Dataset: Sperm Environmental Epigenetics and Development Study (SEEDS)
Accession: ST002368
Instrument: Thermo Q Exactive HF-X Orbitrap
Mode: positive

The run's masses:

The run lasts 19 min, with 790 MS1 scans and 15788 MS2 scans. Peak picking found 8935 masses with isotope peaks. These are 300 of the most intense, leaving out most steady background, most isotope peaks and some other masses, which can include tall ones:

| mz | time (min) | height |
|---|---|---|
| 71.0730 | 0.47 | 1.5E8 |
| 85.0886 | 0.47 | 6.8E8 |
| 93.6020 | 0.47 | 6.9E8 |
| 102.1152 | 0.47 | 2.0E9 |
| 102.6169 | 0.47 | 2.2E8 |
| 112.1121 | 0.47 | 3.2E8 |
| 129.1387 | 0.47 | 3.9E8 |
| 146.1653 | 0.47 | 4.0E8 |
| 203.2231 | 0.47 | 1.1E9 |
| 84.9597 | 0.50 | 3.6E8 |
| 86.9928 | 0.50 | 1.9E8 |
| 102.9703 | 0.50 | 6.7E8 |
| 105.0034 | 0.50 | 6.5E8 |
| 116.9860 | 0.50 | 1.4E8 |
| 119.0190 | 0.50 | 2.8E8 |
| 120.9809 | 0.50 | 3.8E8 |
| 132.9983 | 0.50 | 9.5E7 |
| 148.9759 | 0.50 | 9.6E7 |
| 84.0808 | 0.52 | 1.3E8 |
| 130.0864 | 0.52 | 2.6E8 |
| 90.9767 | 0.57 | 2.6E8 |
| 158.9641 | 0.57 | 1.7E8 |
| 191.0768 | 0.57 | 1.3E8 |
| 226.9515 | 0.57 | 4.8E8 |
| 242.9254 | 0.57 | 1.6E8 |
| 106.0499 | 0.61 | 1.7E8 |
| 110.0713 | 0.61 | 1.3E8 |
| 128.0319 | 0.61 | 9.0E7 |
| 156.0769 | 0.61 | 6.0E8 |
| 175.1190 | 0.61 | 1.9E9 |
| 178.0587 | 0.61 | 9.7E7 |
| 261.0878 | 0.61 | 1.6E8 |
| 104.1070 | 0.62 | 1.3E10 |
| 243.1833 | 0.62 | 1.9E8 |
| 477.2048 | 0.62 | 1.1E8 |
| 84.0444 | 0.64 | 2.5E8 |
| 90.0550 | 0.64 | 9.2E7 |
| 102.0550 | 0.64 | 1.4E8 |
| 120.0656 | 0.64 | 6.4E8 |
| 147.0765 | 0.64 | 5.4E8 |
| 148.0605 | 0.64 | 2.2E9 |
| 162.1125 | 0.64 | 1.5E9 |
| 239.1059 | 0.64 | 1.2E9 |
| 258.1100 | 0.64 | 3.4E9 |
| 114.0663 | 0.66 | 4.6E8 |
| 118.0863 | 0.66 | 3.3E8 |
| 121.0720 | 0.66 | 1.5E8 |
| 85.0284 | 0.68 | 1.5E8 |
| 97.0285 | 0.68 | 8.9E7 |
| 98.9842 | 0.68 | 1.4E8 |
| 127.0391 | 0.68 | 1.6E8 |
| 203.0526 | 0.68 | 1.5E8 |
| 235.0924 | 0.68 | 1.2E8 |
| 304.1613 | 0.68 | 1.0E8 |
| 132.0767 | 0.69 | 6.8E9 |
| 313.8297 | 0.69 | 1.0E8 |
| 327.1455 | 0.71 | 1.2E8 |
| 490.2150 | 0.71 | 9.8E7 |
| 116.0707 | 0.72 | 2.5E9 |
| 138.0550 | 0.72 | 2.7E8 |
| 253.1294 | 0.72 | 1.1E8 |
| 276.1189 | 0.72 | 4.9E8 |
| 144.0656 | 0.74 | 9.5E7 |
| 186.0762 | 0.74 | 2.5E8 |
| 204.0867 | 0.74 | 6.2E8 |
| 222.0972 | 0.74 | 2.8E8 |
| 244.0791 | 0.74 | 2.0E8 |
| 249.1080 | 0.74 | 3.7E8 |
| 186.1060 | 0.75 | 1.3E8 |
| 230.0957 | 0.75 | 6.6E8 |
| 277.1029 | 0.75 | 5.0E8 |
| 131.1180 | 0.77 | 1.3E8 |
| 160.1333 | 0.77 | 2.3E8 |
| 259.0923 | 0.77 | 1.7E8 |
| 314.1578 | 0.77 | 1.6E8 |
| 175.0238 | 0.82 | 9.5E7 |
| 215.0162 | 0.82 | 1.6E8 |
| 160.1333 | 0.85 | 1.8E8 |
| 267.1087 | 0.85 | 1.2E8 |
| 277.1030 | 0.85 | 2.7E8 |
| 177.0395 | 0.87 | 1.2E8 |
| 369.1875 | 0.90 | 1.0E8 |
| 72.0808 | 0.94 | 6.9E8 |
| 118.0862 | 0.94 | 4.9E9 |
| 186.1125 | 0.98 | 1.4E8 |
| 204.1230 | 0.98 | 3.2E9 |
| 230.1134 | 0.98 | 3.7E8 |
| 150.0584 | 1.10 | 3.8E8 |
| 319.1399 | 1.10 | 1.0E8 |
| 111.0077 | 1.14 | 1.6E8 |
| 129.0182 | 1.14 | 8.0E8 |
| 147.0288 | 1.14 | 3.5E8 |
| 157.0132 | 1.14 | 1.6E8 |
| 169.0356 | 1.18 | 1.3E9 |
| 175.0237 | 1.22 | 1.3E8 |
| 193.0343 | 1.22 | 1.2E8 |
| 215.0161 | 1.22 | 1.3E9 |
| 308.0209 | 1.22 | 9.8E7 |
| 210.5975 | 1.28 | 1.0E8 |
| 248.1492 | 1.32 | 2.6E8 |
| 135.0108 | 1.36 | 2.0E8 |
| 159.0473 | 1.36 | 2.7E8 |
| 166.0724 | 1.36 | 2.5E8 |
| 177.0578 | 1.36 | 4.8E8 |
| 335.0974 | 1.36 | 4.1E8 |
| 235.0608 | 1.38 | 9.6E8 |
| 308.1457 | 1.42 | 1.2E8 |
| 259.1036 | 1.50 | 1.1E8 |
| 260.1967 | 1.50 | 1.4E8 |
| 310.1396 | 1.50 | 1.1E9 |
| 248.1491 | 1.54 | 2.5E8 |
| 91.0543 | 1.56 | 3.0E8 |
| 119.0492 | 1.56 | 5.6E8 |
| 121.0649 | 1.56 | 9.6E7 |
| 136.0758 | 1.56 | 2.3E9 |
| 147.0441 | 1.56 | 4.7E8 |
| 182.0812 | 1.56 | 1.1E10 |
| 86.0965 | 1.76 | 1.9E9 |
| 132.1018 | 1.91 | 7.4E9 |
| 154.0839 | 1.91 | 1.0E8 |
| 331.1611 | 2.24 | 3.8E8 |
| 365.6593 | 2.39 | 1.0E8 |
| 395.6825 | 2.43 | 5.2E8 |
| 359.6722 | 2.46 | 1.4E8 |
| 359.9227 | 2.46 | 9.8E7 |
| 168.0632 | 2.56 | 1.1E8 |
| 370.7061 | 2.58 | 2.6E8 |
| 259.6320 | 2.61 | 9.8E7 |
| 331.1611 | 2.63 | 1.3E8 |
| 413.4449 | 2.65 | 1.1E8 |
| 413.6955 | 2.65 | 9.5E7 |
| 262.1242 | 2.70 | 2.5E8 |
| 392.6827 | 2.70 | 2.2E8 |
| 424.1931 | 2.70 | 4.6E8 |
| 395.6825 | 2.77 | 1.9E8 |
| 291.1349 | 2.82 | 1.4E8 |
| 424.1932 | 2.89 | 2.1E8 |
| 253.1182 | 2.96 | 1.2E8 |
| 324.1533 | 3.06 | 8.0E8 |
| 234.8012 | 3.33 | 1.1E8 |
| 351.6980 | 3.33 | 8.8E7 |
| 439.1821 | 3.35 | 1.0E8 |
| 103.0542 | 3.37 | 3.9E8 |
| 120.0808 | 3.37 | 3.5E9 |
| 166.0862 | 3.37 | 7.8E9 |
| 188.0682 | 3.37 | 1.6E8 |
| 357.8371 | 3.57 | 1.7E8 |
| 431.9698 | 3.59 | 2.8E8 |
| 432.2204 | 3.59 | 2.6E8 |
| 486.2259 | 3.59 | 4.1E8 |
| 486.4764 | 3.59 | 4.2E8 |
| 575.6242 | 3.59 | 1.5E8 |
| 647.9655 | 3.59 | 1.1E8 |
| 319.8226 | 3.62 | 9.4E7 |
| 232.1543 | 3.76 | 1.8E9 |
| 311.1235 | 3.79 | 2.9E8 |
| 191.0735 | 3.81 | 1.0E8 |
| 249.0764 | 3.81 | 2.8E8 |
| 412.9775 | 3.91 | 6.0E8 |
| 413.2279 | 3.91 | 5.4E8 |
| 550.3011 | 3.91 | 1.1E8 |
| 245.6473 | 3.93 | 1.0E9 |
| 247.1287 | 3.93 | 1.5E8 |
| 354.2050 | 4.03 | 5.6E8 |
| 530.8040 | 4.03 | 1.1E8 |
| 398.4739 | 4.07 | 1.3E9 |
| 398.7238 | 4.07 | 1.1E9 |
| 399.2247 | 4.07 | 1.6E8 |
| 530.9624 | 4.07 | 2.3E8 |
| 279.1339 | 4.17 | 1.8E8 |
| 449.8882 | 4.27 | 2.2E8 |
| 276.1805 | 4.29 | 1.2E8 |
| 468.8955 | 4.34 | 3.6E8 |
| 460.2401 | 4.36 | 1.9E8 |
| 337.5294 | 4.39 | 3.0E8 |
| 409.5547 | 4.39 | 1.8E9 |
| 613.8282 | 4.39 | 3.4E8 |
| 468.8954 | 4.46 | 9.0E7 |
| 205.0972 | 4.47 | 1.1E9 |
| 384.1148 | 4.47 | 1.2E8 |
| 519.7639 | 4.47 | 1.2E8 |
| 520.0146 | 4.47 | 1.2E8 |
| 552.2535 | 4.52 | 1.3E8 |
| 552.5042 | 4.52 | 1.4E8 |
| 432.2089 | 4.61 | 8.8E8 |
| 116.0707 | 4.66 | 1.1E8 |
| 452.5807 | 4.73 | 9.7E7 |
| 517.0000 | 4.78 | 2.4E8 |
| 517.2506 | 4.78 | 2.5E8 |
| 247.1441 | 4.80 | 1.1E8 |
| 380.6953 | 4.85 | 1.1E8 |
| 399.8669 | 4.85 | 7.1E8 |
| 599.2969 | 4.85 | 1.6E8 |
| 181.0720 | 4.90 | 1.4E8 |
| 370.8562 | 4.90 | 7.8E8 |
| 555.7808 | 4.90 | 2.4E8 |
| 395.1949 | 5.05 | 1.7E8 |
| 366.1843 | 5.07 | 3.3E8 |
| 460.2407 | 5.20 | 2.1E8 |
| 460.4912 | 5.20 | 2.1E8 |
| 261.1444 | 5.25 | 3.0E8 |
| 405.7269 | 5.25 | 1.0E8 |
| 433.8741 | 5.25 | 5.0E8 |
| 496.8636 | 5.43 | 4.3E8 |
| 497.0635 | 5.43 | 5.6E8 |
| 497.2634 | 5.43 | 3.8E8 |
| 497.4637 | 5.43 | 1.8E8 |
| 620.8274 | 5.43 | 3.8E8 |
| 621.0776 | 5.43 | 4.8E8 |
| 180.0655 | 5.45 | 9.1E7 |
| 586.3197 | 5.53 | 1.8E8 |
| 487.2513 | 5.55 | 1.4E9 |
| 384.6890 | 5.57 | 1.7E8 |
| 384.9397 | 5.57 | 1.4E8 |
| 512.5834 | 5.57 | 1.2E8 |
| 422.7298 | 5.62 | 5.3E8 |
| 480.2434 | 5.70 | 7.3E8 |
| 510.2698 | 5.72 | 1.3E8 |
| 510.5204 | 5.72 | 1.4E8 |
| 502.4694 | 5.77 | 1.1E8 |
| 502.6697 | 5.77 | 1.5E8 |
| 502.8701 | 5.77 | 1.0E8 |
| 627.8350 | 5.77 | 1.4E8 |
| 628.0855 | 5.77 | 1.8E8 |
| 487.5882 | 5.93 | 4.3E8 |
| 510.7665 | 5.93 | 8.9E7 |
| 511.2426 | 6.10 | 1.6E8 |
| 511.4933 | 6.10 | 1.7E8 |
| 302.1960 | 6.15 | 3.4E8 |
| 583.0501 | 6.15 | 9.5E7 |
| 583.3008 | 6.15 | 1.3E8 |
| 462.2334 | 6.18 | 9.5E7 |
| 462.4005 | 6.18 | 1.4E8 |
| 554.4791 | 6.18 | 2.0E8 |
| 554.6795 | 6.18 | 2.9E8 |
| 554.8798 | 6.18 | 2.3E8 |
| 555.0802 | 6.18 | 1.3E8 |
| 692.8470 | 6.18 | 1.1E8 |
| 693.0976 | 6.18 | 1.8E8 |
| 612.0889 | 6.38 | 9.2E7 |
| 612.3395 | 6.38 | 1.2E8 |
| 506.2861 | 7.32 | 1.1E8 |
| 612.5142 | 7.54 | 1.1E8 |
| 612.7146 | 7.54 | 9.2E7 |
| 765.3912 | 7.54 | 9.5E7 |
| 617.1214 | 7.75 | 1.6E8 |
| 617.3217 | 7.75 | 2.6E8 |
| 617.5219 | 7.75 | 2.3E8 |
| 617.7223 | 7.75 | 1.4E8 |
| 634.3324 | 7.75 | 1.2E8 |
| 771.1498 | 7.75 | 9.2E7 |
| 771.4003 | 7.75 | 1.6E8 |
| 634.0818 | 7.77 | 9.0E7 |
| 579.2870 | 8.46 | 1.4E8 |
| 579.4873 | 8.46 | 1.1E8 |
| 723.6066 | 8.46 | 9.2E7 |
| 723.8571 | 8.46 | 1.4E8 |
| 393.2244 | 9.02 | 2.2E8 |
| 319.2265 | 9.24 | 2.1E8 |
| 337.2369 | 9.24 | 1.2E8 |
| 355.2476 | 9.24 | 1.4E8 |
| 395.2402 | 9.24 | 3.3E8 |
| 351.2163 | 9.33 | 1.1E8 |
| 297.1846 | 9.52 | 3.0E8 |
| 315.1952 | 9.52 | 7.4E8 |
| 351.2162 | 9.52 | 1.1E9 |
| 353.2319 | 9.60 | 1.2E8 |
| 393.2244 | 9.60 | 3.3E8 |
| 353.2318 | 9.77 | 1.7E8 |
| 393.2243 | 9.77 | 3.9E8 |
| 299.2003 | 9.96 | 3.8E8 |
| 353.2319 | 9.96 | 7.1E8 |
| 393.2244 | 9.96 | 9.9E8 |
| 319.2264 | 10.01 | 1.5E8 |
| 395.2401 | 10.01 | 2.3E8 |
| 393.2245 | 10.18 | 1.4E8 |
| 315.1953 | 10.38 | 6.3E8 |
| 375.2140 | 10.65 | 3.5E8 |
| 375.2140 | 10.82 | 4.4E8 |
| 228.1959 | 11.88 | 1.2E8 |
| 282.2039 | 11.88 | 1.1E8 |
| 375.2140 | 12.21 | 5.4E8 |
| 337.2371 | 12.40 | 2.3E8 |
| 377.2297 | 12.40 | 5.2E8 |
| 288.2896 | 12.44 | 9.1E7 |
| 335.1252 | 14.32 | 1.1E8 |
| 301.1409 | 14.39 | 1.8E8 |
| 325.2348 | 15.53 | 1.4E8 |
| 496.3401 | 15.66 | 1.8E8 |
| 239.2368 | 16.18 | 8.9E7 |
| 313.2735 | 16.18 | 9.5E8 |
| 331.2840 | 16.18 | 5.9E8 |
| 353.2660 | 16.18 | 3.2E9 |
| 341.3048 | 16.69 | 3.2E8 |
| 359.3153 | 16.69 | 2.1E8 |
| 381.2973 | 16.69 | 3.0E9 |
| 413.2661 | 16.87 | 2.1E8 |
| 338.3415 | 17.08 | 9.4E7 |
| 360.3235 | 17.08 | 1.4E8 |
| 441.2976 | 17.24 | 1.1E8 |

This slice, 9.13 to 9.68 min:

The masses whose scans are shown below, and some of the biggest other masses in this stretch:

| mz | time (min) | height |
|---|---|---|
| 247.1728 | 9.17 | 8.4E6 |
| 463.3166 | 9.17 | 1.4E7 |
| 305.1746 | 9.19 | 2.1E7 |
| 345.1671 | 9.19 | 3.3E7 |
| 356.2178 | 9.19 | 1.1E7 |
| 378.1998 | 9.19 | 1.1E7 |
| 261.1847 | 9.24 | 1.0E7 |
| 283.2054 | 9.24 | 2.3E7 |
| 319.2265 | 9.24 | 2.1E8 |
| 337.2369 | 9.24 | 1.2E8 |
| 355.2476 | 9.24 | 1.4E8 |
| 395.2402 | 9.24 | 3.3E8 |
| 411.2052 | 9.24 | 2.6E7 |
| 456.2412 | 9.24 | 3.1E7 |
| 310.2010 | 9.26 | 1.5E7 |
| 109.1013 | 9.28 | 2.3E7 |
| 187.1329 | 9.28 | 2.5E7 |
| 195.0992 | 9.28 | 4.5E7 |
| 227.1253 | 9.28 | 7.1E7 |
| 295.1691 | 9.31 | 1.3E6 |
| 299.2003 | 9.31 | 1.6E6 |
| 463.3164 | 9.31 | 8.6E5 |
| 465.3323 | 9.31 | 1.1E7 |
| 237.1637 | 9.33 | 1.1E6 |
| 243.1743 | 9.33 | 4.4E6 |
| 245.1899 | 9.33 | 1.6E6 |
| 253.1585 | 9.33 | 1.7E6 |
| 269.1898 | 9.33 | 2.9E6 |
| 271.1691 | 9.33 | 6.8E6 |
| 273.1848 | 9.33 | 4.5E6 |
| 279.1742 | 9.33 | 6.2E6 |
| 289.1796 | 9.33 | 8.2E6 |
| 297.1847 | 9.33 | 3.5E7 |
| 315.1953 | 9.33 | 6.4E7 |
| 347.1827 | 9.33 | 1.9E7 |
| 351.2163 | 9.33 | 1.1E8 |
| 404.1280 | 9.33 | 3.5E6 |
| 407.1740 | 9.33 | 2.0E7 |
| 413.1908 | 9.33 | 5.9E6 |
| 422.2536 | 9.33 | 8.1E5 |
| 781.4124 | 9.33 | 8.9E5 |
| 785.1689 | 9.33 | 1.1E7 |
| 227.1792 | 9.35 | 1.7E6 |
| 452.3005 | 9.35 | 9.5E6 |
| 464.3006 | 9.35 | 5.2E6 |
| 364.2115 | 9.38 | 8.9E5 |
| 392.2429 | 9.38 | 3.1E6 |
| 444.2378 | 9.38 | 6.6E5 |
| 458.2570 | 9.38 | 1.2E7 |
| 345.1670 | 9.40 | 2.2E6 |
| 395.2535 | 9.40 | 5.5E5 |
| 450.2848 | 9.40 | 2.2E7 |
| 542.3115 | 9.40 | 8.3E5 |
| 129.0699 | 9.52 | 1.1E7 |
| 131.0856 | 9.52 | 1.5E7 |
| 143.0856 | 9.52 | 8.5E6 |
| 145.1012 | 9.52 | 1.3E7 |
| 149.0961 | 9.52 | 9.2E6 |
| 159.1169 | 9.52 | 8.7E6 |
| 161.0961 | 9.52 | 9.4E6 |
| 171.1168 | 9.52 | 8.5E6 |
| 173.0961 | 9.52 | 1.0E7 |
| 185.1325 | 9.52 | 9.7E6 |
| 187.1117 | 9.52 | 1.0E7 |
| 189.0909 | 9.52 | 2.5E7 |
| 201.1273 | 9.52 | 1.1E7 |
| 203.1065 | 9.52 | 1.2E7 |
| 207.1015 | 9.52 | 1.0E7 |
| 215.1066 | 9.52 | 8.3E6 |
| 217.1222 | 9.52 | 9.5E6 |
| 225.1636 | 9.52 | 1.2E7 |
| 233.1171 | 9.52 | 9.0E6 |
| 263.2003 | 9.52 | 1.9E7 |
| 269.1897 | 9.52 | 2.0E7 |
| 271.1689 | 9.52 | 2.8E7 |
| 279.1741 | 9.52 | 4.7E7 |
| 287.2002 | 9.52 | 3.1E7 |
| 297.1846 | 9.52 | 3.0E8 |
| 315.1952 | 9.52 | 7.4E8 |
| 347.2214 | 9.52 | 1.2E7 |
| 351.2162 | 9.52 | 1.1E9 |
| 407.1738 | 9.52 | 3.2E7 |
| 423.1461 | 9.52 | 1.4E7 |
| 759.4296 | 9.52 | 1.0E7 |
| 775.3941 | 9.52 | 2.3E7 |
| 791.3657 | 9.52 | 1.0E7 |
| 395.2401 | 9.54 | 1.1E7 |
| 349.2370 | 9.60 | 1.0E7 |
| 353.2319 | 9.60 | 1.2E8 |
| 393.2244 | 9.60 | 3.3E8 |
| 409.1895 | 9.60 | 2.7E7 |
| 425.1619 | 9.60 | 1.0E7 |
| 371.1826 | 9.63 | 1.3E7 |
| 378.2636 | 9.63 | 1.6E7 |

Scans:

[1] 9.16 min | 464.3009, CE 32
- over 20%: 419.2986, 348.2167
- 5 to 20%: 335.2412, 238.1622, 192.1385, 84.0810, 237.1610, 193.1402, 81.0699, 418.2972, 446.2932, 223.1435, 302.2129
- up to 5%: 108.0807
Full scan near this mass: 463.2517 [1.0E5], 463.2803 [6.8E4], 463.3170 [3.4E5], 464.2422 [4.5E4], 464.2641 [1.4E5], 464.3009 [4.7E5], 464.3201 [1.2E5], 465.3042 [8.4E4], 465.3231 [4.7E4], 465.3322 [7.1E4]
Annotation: The ion is C26H42NO6+. This scan alone may not settle the call.

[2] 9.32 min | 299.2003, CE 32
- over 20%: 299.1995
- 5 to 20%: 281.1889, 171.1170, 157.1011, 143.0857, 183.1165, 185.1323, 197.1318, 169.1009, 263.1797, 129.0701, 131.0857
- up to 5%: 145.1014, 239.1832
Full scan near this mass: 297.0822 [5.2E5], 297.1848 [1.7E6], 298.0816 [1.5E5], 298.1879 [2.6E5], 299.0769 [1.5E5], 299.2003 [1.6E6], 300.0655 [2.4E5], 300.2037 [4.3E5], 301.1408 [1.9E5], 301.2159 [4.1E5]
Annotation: The ion is C20H27O2+. (p = 1.00).
Peak formulas, by exact mass: m/z 129.0701 C10H9+; m/z 131.0857 C10H11+; m/z 143.0857 C11H11+; m/z 145.1014 C11H13+; m/z 157.1011 C12H13+; m/z 169.1009 C13H13+; m/z 171.1170 C13H15+; m/z 183.1165 C14H15+; m/z 185.1323 C14H17+; m/z 197.1318 C15H17+; m/z 263.1797 C20H23+; m/z 299.1995 C20H27O2+ precursor

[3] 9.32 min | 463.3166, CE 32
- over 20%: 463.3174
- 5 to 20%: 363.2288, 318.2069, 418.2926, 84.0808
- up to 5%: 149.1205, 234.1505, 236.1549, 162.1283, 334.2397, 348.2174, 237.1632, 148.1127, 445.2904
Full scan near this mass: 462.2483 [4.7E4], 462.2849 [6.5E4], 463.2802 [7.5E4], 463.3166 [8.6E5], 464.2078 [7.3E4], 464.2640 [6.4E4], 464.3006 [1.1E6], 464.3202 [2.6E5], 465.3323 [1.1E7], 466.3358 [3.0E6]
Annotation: Ion formula probably C26H43N2O5+. (p = 0.63).
Peak formulas, by exact mass: m/z 84.0808 C5H10N+; m/z 148.1127 C10H14N+; m/z 149.1205 C10H15N+•; m/z 162.1283 C11H16N+; m/z 237.1632 C18H21+; m/z 318.2069 C19H28NO3+; m/z 334.2397 C23H30N2+•; m/z 348.2174 C20H30NO4+; m/z 363.2288 C20H31N2O4+; m/z 463.3174 C26H43N2O5+ precursor

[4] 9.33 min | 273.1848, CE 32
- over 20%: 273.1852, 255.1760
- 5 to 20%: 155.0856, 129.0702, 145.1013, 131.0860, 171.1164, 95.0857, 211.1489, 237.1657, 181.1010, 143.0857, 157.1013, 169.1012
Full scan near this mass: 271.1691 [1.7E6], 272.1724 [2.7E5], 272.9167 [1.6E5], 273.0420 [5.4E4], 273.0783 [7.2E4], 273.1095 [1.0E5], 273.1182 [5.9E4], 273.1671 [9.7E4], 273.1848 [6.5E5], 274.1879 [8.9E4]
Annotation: The ion is C18H25O2+. (p = 1.00).
Peak formulas, by exact mass: m/z 95.0857 C7H11+; m/z 129.0702 C10H9+; m/z 131.0860 C10H11+; m/z 143.0857 C11H11+; m/z 145.1013 C11H13+; m/z 155.0856 C12H11+; m/z 157.1013 C12H13+; m/z 169.1012 C13H13+; m/z 171.1164 C13H15+; m/z 211.1489 C16H19+; m/z 273.1852 C18H25O2+ precursor

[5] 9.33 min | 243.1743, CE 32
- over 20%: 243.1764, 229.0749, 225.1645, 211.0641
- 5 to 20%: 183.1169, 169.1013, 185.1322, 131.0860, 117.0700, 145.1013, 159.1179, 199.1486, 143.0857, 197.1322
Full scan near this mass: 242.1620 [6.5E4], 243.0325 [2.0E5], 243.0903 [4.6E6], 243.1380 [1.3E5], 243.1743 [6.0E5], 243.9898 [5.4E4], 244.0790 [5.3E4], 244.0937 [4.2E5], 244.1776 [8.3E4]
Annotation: Precursor loses H2O to 225.1645. By mass alone: 169.1013 C13H13+, 145.1013 C11H13+, 143.0857 C11H11+, 131.0860 C10H11+, 117.0700 C9H9+. The spectrum may be mixed.

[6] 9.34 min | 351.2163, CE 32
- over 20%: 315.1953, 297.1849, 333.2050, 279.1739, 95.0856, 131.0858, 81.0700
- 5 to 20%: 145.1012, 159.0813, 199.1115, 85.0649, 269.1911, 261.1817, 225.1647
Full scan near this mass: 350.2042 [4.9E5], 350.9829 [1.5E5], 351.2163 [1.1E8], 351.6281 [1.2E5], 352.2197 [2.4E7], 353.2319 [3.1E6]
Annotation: C20H31O5+; most likely C20H30O5 as [M+H]+. No structure assigned. (p = 0.74).
Peak formulas, by exact mass: m/z 81.0700 C6H9+; m/z 85.0649 C5H9O+; m/z 95.0856 C7H11+; m/z 131.0858 C10H11+; m/z 145.1012 C11H13+; m/z 159.0813 C11H11O+; m/z 225.1647 C17H21+; m/z 269.1911 C19H25O+; m/z 279.1739 C20H23O+; m/z 297.1849 C20H25O2+; m/z 315.1953 C20H27O3+

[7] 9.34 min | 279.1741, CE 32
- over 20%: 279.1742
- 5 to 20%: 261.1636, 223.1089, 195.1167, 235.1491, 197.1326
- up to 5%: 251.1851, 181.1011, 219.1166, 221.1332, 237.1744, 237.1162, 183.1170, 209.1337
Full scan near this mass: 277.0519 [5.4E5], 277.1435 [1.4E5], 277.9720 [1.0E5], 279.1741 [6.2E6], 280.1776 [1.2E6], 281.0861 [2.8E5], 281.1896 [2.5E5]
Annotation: Comes out with scan 6, which has this ion among its fragments, so it may be a piece formed before the scan. Without that clue: A weak lead: FA 20:8, C20H24O2, [M+H-H2O]+. (p = 0.54).
Peak formulas, by exact mass: m/z 181.1011 C14H13+; m/z 183.1170 C14H15+; m/z 195.1167 C15H15+; m/z 197.1326 C15H17+; m/z 219.1166 C17H15+; m/z 221.1332 C17H17+; m/z 235.1491 C18H19+; m/z 261.1636 C20H21+; m/z 279.1742 C20H23O+ precursor

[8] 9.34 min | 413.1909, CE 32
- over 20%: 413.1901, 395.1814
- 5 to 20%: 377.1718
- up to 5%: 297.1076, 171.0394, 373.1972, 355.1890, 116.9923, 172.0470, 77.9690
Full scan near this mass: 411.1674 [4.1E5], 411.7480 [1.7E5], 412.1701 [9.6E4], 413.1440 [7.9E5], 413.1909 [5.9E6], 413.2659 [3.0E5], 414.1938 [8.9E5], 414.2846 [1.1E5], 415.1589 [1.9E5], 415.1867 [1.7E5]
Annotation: Precursor loses H2O to 395.1814.

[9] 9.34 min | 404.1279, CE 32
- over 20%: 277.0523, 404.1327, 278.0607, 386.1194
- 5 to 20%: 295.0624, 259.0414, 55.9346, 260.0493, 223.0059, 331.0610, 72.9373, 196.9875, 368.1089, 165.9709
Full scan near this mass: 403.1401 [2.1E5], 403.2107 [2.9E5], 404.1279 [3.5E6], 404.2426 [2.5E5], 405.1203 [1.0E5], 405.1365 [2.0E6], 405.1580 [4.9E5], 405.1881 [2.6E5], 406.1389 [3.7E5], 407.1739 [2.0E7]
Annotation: Probably not a sample metabolite as such: iron adduct ion, FeC17H31NO4Cl+. (p = 0.86)

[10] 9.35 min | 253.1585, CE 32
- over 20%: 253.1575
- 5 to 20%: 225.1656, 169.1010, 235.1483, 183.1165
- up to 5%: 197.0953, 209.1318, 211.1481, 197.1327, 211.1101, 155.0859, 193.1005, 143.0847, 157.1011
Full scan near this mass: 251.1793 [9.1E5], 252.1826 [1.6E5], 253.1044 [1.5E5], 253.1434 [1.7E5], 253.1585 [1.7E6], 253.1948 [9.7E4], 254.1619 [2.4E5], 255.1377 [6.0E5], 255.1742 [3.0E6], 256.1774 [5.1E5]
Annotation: The ion is C18H21O+. (p = 0.99).
Peak formulas, by exact mass: m/z 143.0847 C11H11+; m/z 155.0859 C12H11+; m/z 157.1011 C12H13+; m/z 169.1010 C13H13+; m/z 183.1165 C14H15+; m/z 193.1005 C15H13+; m/z 197.0953 C14H13O+; m/z 197.1327 C15H17+; m/z 209.1318 C16H17+; m/z 211.1481 C16H19+; m/z 235.1483 C18H19+; m/z 253.1575 C18H21O+ precursor

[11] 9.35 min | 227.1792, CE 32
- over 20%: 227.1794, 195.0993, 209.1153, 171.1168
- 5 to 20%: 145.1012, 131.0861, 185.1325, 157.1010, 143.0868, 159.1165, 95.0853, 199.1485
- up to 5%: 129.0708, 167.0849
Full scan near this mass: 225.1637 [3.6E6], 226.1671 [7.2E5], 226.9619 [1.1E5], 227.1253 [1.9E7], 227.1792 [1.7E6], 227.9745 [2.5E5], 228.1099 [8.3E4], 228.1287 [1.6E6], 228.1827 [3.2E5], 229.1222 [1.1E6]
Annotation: The ion is C17H23+. This scan alone may not settle the call. The spectrum may be mixed.

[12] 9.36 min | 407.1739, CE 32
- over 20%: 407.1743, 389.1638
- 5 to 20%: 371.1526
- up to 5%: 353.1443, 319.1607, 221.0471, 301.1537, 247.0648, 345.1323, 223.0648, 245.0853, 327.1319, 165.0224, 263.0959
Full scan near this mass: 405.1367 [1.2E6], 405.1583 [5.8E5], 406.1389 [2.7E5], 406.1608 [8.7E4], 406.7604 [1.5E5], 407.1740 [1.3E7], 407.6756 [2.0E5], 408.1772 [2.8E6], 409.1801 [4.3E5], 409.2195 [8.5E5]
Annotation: Precursor loses H2O to 389.1638, 2 H2O to 371.1526.

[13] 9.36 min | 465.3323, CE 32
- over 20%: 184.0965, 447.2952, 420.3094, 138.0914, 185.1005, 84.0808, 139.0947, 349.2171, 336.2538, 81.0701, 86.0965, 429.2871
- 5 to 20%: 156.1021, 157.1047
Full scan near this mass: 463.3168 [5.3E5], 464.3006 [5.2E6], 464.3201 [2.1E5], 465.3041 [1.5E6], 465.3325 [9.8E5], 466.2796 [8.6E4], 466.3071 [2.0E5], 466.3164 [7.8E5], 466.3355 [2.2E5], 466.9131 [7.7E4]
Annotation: Ion formula probably C26H45N2O5+. This scan alone may not settle the call. (p = 0.86) The spectrum may be mixed.
Peak formulas, by exact mass: m/z 81.0701 C6H9+; m/z 84.0808 C5H10N+; m/z 86.0965 C5H12N+; m/z 138.0914 C8H12NO+; m/z 156.1021 C8H14NO2+; m/z 184.0965 C9H14NO3+; m/z 336.2538 C20H34NO3+; m/z 429.2871 C26H39NO4+•

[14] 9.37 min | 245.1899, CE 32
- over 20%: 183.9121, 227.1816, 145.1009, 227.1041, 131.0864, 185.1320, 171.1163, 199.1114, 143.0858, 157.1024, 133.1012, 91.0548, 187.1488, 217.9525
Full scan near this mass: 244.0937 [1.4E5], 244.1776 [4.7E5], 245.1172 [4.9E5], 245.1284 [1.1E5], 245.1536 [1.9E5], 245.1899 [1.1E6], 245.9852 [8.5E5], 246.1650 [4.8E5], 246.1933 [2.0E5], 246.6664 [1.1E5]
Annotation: By mass alone: 145.1009 C11H13+, 143.0858 C11H11+, 133.1012 C10H13+, 91.0548 C7H7+. Commonly read as 91.0548 (benzyl or tropylium), though other structures fit.

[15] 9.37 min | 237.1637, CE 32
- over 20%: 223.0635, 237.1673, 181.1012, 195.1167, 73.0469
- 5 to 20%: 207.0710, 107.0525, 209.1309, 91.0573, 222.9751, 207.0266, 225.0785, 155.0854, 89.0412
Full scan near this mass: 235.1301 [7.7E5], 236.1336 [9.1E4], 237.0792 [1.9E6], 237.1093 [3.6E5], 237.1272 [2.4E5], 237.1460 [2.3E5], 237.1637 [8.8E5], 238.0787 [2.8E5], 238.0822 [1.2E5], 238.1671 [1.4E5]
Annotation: Comes out with scan 3, which has this ion among its fragments, so it may be a piece broken off in the ion source. Without that clue: The ion is C18H21+. This scan alone may not settle the call. The spectrum may be mixed.

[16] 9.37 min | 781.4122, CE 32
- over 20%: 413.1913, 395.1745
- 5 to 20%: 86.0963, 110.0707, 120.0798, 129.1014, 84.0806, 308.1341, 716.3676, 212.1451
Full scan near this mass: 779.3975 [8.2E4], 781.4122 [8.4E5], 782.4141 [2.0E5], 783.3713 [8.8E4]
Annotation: By mass alone: 86.0963 C5H12N+, 84.0806 C5H10N+.

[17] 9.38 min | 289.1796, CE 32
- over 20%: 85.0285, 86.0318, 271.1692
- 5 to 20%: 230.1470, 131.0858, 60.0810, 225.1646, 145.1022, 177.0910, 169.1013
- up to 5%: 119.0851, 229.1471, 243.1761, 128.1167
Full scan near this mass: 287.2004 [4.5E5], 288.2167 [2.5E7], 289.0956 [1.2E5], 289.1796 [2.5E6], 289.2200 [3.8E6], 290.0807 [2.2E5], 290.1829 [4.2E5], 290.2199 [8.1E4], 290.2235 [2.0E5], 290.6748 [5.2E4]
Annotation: Ion formula probably C18H25O3+. (p = 0.78) The spectrum may be mixed.
Peak formulas, by exact mass: m/z 85.0285 C4H5O2+; m/z 119.0851 C9H11+; m/z 131.0858 C10H11+; m/z 145.1022 C11H13+; m/z 169.1013 C13H13+; m/z 177.0910 C11H13O2+; m/z 225.1646 C17H21+; m/z 271.1692 C18H23O2+

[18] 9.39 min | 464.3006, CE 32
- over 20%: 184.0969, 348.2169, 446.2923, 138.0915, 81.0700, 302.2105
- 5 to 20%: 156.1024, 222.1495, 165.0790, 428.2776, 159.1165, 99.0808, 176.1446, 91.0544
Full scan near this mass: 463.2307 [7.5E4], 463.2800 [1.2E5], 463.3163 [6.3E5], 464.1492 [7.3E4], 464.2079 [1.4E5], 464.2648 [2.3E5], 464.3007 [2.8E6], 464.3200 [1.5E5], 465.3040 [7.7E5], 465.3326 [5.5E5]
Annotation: By mass alone: 159.1165 C12H15+, 156.1024 C8H14NO2+, 138.0915 C8H12NO+, 99.0808 C6H11O+, 91.0544 C7H7+, 81.0700 C6H9+.

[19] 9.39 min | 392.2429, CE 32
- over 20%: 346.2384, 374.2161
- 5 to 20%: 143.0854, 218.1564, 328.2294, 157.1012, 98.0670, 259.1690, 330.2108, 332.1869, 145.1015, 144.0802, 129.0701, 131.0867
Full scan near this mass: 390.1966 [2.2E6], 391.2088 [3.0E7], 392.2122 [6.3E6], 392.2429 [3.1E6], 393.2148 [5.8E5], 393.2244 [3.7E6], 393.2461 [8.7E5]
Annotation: Ion formula probably C22H34NO5+. (p = 0.84) The spectrum may be mixed.
Peak formulas, by exact mass: m/z 129.0701 C10H9+; m/z 143.0854 C11H11+; m/z 144.0802 C10H10N+; m/z 145.1015 C11H13+; m/z 157.1012 C12H13+; m/z 259.1690 C17H23O2+; m/z 332.1869 C19H26NO4+; m/z 346.2384 C21H32NO3+

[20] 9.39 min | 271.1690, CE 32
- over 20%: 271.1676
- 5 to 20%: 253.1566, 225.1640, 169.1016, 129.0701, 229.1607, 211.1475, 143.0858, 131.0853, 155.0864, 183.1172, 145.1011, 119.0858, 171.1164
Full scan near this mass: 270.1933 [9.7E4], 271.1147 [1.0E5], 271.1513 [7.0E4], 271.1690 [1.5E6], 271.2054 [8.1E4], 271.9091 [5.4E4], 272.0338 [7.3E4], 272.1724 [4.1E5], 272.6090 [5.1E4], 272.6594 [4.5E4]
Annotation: Comes out with scan 17, and the two masses fit one molecule, C18H24O3, as [M+H]+ there and [M+H-H2O]+ here. From this scan alone: Precursor loses CH2O2 to 225.1640, C2H4O2 to 211.1475. By mass alone: 171.1164 C13H15+, 169.1016 C13H13+, 145.1011 C11H13+, 143.0858 C11H11+, 131.0853 C10H11+, 129.0701 C10H9+, 119.0858 C9H11+.

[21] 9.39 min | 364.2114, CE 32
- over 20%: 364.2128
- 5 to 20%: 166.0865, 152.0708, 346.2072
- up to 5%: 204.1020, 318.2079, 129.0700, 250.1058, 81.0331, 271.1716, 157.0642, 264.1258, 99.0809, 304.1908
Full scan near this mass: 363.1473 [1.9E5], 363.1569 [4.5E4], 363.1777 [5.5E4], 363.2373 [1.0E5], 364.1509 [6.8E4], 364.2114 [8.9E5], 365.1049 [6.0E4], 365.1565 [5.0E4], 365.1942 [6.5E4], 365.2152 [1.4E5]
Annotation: C20H30NO5+; most likely C20H29NO5 as [M+H]+. No structure assigned. (p = 0.82).
Peak formulas, by exact mass: m/z 81.0331 C5H5O+; m/z 99.0809 C6H11O+; m/z 129.0700 C10H9+; m/z 152.0708 C8H10NO2+; m/z 157.0642 C11H9O+; m/z 166.0865 C9H12NO2+; m/z 204.1020 C12H14NO2+; m/z 304.1908 C18H26NO3+; m/z 364.2128 C20H30NO5+ precursor

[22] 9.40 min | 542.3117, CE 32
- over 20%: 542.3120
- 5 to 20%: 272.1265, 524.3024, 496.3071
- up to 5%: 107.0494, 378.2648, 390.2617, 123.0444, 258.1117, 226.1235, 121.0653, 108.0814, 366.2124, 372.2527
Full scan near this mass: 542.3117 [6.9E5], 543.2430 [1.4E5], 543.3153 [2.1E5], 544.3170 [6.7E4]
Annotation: C31H44NO7+; most likely C31H43NO7 as [M+H]+. No structure assigned. (p = 0.90).
Peak formulas, by exact mass: m/z 107.0494 C7H7O+; m/z 108.0814 C7H10N+; m/z 121.0653 C8H9O+; m/z 123.0444 C7H7O2+; m/z 226.1235 C15H16NO+; m/z 258.1117 C15H16NO3+; m/z 272.1265 C13H20O6+•; m/z 372.2527 C23H34NO3+; m/z 378.2648 C22H36NO4+; m/z 496.3071 C30H42NO5+; m/z 524.3024 C31H42NO6+; m/z 542.3120 C31H44NO7+ precursor

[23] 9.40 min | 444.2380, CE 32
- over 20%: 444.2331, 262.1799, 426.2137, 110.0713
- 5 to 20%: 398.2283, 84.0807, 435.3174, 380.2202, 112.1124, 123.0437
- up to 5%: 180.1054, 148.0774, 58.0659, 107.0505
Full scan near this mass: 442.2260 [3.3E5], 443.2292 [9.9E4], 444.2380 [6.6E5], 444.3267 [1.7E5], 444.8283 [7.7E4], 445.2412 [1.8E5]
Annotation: By mass alone: 112.1124 C7H14N+, 110.0713 C5H8N3+, 84.0807 C5H10N+. Commonly read as 110.0713 (histidine immonium), 84.0807 (lysine or pipecolate immonium), though other structures fit.

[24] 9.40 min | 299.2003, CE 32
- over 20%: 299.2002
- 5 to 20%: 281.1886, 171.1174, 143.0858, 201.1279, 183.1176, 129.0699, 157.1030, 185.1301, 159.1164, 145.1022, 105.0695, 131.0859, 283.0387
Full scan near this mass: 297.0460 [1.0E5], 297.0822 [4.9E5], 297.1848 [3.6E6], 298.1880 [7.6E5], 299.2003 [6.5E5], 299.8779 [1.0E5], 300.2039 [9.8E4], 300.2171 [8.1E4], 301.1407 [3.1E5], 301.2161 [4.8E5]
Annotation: The ion is C20H27O2+. (p = 1.00).
Chance of each structure for C20H30O4 [M+H-2H2O]+: Prostaglandin J2, CCCCCC(O)C=CC1C(=O)C=CC1CC=CCCCC(=O)O 0.12; other 0.88
Peak formulas, by exact mass: m/z 105.0695 C8H9+; m/z 129.0699 C10H9+; m/z 131.0859 C10H11+; m/z 143.0858 C11H11+; m/z 145.1022 C11H13+; m/z 159.1164 C12H15+; m/z 171.1174 C13H15+; m/z 183.1176 C14H15+; m/z 201.1279 C14H17O+; m/z 299.2002 C20H27O2+ precursor

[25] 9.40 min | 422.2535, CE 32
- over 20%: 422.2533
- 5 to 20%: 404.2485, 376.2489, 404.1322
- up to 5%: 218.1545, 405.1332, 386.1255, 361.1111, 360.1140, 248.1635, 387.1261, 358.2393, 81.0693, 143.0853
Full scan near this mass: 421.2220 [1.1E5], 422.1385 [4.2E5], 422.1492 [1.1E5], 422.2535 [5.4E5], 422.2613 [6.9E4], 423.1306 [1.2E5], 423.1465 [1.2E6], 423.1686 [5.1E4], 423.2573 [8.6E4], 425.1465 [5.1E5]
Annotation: Ion formula probably C23H36NO6+. The spectrum may be mixed.

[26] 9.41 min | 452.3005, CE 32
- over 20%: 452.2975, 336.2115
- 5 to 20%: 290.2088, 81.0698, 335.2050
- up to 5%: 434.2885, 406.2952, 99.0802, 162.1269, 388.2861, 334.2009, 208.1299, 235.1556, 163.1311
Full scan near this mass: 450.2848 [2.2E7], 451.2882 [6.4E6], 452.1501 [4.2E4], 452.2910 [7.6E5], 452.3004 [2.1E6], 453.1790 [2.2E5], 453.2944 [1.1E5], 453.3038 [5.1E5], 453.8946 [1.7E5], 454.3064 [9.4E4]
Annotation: Precursor loses CH2O2 to 406.2952. By mass alone: 99.0802 C6H11O+, 81.0698 C6H9+.

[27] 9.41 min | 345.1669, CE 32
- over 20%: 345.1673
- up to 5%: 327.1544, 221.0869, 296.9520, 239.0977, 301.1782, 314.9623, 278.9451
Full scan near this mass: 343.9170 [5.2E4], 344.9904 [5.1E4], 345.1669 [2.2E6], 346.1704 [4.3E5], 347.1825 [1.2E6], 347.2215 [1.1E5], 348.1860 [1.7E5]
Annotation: The ion is C18H26NaO5+. This scan alone may not settle the call.

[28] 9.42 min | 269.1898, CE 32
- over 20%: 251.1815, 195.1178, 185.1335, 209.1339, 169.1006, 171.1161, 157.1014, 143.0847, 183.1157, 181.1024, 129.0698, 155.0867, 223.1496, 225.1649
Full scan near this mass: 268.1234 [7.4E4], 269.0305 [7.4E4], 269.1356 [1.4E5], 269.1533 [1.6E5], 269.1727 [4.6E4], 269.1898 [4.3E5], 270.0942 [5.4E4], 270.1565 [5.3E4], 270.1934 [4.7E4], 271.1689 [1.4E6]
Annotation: By mass alone: 157.1014 C12H13+, 129.0698 C10H9+.

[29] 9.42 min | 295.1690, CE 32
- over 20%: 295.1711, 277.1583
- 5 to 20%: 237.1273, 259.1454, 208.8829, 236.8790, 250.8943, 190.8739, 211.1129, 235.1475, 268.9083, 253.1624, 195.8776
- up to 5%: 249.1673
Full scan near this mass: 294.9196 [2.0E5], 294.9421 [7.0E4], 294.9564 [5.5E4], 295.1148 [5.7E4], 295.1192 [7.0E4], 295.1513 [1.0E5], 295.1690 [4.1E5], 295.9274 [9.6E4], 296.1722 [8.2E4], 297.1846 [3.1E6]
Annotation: Ion formula probably C20H23O2+. The spectrum may be mixed.

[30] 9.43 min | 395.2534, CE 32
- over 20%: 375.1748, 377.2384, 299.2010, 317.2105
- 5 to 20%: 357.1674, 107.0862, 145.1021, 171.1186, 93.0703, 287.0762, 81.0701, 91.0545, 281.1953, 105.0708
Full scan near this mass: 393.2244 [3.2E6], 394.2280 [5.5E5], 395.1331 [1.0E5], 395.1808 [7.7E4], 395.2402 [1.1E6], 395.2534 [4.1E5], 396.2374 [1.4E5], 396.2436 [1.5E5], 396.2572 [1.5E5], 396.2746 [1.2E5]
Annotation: By mass alone: 107.0862 C8H11+, 93.0703 C7H9+, 91.0545 C7H7+, 81.0701 C6H9+. The spectrum may be mixed.

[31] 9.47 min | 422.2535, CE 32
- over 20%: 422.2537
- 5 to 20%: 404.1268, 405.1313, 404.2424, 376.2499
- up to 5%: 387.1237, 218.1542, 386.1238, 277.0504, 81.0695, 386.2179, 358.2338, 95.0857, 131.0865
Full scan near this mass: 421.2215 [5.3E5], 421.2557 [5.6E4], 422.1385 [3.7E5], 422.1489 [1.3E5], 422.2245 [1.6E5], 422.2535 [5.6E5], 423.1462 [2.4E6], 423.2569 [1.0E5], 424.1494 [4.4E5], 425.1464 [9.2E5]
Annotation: Ion formula probably C23H36NO6+. The spectrum may be mixed.

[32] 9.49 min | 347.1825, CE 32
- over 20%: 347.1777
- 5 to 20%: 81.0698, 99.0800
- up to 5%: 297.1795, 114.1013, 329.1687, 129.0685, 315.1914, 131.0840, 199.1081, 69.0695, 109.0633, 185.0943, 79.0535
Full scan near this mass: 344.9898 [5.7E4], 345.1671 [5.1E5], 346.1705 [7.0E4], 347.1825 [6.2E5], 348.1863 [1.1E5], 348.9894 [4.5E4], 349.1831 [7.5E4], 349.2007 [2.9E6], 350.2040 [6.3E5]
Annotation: Ranked ion formulas (unconfirmed): C15H27N2O7+ 0.12. By mass alone: 81.0698 C6H9+, 69.0695 C5H9+.

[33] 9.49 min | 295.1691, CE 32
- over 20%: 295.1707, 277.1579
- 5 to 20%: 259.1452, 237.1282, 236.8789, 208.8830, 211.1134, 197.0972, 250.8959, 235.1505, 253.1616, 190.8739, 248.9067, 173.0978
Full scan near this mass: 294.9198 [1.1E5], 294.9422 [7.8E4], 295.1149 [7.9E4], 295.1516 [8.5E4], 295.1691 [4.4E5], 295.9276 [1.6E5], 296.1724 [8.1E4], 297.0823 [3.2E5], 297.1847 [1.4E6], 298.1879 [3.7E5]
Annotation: Ion formula probably C20H23O2+.

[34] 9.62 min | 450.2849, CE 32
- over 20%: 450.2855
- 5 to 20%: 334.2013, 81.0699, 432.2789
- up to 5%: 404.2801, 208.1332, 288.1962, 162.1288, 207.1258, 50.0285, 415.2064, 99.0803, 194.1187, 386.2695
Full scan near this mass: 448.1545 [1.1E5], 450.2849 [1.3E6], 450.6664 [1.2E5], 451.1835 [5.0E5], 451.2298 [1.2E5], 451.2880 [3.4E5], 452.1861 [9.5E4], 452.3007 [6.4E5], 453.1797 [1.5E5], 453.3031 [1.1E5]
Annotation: Ion formula probably C25H40NO6+. (p = 0.83).
Peak formulas, by exact mass: m/z 81.0699 C6H9+; m/z 99.0803 C6H11O+; m/z 162.1288 C11H16N+; m/z 194.1187 C11H16NO2+; m/z 207.1258 C12H17NO2+•; m/z 208.1332 C12H18NO2+; m/z 288.1962 C18H26NO2+; m/z 334.2013 C19H28NO4+; m/z 386.2695 C24H36NO3+; m/z 404.2801 C24H38NO4+; m/z 450.2855 C25H40NO6+ precursor

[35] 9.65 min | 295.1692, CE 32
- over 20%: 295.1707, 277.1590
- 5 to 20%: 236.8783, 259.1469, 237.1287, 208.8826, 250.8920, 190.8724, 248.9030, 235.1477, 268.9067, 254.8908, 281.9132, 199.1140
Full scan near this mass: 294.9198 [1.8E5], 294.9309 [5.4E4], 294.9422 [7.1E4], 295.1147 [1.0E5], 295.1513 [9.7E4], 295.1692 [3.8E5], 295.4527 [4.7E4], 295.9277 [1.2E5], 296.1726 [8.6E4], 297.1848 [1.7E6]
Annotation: Ion formula probably C20H23O2+. The spectrum may be mixed.

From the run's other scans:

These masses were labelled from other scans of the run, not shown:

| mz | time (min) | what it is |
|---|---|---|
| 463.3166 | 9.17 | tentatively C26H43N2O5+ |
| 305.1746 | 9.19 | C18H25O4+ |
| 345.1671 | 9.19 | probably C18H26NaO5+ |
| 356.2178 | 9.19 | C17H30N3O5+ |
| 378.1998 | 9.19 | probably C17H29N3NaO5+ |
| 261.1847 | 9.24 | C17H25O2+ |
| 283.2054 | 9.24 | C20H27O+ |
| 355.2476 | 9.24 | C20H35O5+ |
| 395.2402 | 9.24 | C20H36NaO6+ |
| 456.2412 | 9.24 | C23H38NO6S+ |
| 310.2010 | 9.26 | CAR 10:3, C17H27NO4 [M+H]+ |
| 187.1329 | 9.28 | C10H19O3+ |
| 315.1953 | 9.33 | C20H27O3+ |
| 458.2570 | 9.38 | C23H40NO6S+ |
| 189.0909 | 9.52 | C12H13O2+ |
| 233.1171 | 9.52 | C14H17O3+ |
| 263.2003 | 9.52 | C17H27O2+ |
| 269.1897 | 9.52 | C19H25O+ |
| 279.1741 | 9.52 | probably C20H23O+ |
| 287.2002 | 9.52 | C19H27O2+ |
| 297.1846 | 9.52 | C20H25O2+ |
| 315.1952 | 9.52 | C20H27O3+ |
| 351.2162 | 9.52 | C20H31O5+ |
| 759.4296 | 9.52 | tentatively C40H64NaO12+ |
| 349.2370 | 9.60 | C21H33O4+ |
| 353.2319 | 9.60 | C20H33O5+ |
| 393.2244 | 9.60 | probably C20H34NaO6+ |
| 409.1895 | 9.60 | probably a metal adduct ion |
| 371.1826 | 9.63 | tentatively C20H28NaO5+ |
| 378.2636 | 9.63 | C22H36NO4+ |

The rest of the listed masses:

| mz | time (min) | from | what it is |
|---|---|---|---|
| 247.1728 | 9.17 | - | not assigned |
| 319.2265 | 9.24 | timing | probably [M+H-2H2O]+ of the molecule that gives 355.2476 (C20H34O5) |
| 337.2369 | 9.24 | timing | probably [M+H-H2O]+ of the molecule that gives 355.2476 (C20H34O5) |
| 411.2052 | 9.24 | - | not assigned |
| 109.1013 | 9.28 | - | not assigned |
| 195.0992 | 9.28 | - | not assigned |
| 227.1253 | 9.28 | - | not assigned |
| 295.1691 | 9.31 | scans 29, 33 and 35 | tentatively C20H23O2+ (the spectrum may be mixed) |
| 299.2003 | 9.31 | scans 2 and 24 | C20H27O2+ |
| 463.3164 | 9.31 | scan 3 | tentatively C26H43N2O5+ |
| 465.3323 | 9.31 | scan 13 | tentatively C26H45N2O5+ (the spectrum may be mixed) |
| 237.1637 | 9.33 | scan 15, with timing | C18H21+, probably an in-source fragment of the molecule that gives 463.3164 (tentatively C26H43N2O5+) |
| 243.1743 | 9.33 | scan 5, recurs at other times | not assigned (perhaps background, or a peak's tail) |
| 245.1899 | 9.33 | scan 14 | not assigned |
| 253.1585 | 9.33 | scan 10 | C18H21O+ |
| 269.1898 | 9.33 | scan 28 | not assigned |
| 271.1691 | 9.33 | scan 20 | not assigned |
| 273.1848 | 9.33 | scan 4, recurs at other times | C18H25O2+ (perhaps background, or a peak's tail) |
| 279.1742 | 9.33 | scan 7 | tentatively FA 20:8, C20H24O2 [M+H-H2O]+ |
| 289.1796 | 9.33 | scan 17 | tentatively C18H25O3+ (the spectrum may be mixed) |
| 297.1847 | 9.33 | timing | probably [M+H]+ of the molecule that gives 279.1742 (tentatively FA 20:8) |
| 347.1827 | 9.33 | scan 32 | not assigned |
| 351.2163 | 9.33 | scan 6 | probably C20H30O5 [M+H]+ |
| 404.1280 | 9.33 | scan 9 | probably an iron adduct ion |
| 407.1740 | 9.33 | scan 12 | not assigned |
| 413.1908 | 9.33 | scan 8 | not assigned |
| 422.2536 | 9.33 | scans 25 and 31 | tentatively C23H36NO6+ (the spectrum may be mixed) |
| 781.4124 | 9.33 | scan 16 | not assigned |
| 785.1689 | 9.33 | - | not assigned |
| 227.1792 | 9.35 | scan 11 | probably C17H23+ (the spectrum may be mixed) |
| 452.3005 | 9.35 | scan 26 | not assigned |
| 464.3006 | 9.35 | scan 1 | probably C26H42NO6+ |
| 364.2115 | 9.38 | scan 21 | probably C20H29NO5 [M+H]+ |
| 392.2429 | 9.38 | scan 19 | tentatively C22H34NO5+ (the spectrum may be mixed) |
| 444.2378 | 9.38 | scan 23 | not assigned |
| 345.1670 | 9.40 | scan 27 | probably C18H26NaO5+ |
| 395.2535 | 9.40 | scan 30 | not assigned |
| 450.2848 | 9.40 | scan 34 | tentatively C25H40NO6+ |
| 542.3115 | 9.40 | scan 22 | probably C31H43NO7 [M+H]+ |
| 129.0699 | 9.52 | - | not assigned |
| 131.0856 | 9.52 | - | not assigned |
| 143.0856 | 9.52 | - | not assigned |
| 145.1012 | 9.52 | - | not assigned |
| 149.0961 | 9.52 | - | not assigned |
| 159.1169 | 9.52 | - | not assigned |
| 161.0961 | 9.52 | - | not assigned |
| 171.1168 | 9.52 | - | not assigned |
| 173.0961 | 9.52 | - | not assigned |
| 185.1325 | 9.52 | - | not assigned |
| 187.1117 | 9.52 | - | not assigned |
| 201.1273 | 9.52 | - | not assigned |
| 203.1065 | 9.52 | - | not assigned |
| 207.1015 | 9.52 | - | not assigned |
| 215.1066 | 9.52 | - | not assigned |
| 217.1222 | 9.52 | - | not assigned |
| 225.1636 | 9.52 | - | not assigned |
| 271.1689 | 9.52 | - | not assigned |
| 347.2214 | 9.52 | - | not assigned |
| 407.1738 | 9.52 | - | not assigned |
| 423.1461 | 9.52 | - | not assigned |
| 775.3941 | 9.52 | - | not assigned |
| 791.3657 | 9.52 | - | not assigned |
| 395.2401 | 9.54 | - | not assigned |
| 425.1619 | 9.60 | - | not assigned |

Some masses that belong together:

- At 9.24 min, 3 masses probably come from one molecule, C20H34O5: 355.2476 [M+H]+, 337.2369 [M+H-H2O]+ and 319.2265 [M+H-2H2O]+.
- At 9.33 min, 2 masses probably come from one molecule, tentatively FA 20:8 (C20H24O2): 279.1742 [M+H-H2O]+ and 297.1847 [M+H]+.